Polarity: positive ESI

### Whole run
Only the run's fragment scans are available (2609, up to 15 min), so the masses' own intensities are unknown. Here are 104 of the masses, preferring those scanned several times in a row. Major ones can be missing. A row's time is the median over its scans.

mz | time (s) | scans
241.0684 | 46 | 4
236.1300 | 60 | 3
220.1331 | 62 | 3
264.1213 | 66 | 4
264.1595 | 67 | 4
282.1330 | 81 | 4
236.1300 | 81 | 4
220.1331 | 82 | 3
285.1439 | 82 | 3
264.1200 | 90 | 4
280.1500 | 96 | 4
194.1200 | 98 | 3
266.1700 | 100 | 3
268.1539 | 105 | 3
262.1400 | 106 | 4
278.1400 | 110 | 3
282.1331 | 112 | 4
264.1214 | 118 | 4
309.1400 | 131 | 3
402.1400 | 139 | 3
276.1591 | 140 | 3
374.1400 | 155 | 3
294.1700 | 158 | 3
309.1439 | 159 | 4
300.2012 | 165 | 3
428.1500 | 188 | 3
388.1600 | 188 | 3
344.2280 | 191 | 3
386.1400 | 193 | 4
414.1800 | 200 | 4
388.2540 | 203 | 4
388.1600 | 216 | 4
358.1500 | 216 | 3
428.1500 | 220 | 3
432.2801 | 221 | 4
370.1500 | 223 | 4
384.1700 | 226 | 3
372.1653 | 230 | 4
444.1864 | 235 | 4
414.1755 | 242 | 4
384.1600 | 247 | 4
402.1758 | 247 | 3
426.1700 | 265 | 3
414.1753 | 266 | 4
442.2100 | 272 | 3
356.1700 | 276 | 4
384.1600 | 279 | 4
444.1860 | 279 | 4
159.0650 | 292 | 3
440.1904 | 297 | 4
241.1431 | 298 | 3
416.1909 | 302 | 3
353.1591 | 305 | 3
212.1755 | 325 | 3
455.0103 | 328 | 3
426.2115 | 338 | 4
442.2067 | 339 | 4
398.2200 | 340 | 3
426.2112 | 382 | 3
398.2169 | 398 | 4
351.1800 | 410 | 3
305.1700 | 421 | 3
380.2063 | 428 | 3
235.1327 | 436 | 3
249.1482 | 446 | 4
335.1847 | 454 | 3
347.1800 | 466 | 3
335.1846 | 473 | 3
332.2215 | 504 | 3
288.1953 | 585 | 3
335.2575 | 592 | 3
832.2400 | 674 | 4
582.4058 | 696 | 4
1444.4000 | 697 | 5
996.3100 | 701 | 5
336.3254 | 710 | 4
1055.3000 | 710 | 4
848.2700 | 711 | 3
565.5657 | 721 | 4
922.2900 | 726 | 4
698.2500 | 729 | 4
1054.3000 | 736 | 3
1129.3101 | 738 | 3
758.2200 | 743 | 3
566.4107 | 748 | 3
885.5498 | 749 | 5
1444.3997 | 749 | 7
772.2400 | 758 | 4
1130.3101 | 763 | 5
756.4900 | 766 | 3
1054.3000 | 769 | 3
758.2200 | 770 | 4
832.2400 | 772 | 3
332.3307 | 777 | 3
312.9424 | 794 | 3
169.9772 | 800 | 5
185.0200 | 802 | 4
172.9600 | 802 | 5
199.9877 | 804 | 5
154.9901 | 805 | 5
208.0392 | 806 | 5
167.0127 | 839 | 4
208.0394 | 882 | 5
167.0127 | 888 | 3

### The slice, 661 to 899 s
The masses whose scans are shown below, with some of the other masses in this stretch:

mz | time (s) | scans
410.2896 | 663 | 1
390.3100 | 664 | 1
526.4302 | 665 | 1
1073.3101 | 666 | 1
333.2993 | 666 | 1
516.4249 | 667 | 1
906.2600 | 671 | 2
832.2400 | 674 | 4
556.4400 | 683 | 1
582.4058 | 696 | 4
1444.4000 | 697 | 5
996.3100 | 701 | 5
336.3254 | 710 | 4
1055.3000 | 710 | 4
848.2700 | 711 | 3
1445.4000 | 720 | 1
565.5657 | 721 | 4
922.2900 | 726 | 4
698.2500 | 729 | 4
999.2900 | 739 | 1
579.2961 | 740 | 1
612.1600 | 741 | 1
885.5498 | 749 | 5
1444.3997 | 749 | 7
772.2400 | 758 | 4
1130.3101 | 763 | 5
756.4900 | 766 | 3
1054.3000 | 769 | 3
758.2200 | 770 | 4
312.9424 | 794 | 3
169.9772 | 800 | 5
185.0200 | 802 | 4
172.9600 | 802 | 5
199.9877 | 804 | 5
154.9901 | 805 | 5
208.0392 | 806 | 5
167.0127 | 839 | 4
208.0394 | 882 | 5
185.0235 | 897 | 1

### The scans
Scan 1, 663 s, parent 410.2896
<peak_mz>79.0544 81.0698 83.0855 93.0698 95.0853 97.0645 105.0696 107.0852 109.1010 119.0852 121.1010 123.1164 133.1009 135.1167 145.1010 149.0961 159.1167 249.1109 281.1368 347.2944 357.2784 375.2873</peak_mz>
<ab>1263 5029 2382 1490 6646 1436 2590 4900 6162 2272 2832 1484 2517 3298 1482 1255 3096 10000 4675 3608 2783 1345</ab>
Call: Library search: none. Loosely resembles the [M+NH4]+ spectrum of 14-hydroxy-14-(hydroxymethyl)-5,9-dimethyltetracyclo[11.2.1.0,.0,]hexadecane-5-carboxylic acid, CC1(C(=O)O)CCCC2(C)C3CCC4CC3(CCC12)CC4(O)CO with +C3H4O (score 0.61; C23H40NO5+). Tentative formulas, best first: C23H40NO5+ 0.57. Under C23H40NO5+: assigned ions: 159.1167 C12H15+, 149.0961 C10H13O+, 145.1010 C11H13+, 135.1167 C10H15+, 133.1009 C10H13+, 123.1164 C9H15+, 121.1010 C9H13+, 119.0852 C9H11+, 109.1010 C8H13+, 107.0852 C8H11+, 105.0696 C8H9+, 97.0645 C6H9O+, 95.0853 C7H11+, 93.0698 C7H9+, 83.0855 C6H11+, 81.0698 C6H9+, 79.0544 C6H7+.

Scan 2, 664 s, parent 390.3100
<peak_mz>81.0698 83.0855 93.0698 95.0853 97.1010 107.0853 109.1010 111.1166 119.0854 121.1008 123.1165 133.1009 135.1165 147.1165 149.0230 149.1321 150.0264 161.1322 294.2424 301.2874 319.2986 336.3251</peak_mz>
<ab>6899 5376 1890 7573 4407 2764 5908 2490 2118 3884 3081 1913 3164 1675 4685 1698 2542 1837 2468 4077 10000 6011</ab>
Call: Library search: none. No confident formula. By mass alone: 161.1322 C12H17+, 149.1321 C11H17+, 147.1165 C11H15+, 135.1165 C10H15+, 133.1009 C10H13+, 123.1165 C9H15+, 121.1008 C9H13+, 119.0854 C9H11+, 111.1166 C8H15+, 109.1010 C8H13+, 107.0853 C8H11+, 97.1010 C7H13+, 95.0853 C7H11+, 93.0698 C7H9+, 83.0855 C6H11+, 81.0698 C6H9+.

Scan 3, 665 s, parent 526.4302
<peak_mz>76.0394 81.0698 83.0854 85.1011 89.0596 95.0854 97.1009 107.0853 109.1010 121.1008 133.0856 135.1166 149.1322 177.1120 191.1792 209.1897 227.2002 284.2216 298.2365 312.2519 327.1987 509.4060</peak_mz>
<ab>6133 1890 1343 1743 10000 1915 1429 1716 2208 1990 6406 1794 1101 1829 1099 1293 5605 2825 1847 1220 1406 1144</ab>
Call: Ion formula C27H60NO8+; adduct and structure open. Confidence 0.96. Likely class: Organooxygen compounds. A better scan would help confirm this.
Peak assignments:
- 81.0698 C6H9+
- 83.0854 C6H11+
- 85.1011 C6H13+
- 95.0854 C7H11+
- 97.1009 C7H13+
- 107.0853 C8H11+
- 109.1010 C8H13+
- 121.1008 C9H13+
- 135.1166 C10H15+
- 149.1322 C11H17+
- 191.1792 C14H23+
- 209.1897 C14H25O+
- 227.2002 C14H27O2+
- 284.2216 C16H30NO3+

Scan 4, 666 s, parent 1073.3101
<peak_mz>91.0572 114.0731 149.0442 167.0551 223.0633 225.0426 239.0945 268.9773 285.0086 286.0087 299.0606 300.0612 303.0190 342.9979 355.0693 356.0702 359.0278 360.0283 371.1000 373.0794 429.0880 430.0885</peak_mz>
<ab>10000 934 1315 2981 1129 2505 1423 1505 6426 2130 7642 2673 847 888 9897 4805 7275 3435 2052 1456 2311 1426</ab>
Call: Reads as siloxane background ion. Confidence 0.95.

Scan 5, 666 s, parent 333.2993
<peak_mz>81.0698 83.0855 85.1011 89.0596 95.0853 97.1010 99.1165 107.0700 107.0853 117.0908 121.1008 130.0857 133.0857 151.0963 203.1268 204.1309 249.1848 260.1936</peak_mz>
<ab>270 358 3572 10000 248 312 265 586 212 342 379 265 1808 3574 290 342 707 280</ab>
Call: Ion formula C19H41O4+; adduct and structure open. Confidence 1.00. Likely class: Organooxygen compounds.
Peak assignments:
- 85.1011 C6H13+
- 107.0700 C4H11O3+
- 151.0963 C6H15O4+ (loss of C13H26)

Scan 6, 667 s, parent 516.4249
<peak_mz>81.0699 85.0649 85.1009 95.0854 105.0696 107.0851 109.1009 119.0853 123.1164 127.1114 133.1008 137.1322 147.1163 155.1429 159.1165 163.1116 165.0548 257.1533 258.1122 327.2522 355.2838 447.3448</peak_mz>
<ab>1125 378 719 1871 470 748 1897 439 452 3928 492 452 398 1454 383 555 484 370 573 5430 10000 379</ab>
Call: Ion C29H58NO6+, likely [M+NH4]+ of C29H54O6; structure open. Confidence 0.90. Likely class: Glycerolipids.
Peak assignments:
- 81.0699 C6H9+
- 85.1009 C6H13+
- 95.0854 C7H11+
- 105.0696 C8H9+
- 107.0851 C8H11+
- 109.1009 C8H13+
- 119.0853 C9H11+
- 123.1164 C9H15+
- 127.1114 C8H15O+
- 133.1008 C10H13+
- 137.1322 C10H17+
- 155.1429 C10H19O+
- 163.1116 C11H15O+
- 165.0548 C9H9O3+
- 327.2522 C19H35O4+ (loss of C10H23NO2)
- 355.2838 C21H39O4+ (loss of C8H19NO2)

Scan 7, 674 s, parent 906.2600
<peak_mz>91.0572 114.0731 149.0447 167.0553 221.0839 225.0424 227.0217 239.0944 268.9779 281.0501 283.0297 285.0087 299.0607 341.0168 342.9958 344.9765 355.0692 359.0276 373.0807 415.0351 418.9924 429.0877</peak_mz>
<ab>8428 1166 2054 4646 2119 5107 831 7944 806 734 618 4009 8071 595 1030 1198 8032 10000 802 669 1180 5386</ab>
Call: Reads as siloxane background ion. Confidence 0.95.

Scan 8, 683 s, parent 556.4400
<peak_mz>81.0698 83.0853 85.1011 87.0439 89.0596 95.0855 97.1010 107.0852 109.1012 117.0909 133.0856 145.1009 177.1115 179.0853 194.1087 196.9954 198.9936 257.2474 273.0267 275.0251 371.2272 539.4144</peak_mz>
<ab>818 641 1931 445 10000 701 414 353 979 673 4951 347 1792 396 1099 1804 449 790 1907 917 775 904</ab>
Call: Ion C28H62NO9+, likely [M+NH4]+ of C28H58O9; structure open. Confidence 0.77.
Possible structures for C28H58O9 [M+NH4]+ (probability):
- Octaethylene glycol monododecyl ether, CCCCCCCCCCCCOCCOCCOCCOCCOCCOCCOCCOCCO, p=0.50
- not listed, p=0.50
Peak assignments:
- 81.0698 C6H9+
- 83.0853 C6H11+
- 85.1011 C6H13+
- 87.0439 C4H7O2+
- 89.0596 C4H9O2+
- 95.0855 C7H11+
- 97.1010 C7H13+
- 109.1012 C8H13+
- 117.0909 C6H13O2+
- 133.0856 C6H13O3+
- 177.1115 C8H17O4+
- 194.1087 C15H14+•
- 257.2474 C16H33O2+
- 371.2272 C16H35O9+ (loss of C12H27N)
- 539.4144 C28H59O9+ (loss of NH3)

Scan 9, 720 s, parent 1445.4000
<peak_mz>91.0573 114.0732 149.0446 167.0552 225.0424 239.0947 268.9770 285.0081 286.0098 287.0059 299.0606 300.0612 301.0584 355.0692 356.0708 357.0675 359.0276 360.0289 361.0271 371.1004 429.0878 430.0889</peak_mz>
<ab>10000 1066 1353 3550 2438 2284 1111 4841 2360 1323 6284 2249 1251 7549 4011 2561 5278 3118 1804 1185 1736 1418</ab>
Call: Reads as siloxane background ion. Confidence 0.95.

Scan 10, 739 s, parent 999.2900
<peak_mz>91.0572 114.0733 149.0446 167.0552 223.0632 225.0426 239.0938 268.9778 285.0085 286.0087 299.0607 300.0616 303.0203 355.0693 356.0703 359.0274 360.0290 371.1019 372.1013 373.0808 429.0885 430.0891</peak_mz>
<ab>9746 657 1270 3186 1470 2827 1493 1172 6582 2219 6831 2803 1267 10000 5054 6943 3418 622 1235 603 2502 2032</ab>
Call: Reads as siloxane background ion. Confidence 0.95.

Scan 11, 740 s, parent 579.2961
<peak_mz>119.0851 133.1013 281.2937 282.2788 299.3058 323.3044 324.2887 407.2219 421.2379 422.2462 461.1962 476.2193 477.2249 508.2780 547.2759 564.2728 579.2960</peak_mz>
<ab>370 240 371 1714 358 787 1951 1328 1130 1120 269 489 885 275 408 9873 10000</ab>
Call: Ion formula probably C35H39N4O4+. Confidence 0.67.
Peak assignments:
- 422.2462 C30H32NO+ (loss of C5H7N3O3)
- 564.2728 C34H36N4O4+•
- 579.2960 C35H39N4O4+ precursor

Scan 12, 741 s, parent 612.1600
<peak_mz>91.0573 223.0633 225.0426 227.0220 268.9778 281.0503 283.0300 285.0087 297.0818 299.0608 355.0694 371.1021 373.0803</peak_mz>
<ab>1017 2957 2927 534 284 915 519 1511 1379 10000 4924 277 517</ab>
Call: Reads as siloxane background ion. Confidence 0.95.

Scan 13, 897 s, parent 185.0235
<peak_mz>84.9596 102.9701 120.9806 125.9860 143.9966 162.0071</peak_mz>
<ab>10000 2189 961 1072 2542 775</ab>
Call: Probably not a sample metabolite as such: calcium adduct ion, CaC5H9N2O3+. Confidence 0.93.

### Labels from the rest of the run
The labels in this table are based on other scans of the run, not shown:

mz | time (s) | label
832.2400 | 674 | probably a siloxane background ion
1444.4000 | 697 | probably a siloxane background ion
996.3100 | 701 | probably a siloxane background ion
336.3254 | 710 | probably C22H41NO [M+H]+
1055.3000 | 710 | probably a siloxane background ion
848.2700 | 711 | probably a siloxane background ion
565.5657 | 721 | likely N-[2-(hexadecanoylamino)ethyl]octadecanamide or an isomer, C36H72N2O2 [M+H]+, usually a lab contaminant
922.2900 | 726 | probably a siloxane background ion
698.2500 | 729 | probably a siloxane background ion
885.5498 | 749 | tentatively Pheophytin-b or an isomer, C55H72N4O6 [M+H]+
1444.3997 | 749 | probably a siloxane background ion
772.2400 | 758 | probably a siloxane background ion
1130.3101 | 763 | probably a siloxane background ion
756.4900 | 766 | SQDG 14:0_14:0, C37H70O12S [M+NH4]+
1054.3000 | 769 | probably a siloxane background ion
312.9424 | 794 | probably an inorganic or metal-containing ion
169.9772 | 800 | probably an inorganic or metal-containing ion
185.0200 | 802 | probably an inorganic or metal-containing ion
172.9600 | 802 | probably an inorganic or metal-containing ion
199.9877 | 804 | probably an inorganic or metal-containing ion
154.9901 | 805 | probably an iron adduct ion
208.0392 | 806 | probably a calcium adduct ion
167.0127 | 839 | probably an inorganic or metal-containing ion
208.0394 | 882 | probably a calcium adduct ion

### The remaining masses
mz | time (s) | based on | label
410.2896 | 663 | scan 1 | unlabelled
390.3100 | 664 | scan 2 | unlabelled
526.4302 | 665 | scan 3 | probably C27H60NO8+
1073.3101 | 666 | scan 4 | probably a siloxane background ion
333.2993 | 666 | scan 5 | C19H41O4+
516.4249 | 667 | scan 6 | probably C29H54O6 [M+NH4]+
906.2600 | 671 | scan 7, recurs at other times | probably a siloxane background ion (perhaps background, or a peak's tail)
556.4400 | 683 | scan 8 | probably C28H58O9 [M+NH4]+
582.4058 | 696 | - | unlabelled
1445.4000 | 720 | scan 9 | probably a siloxane background ion
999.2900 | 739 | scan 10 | probably a siloxane background ion
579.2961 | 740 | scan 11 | tentatively C35H39N4O4+
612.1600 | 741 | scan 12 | probably a siloxane background ion
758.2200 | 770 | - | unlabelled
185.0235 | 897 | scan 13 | probably a calcium adduct ion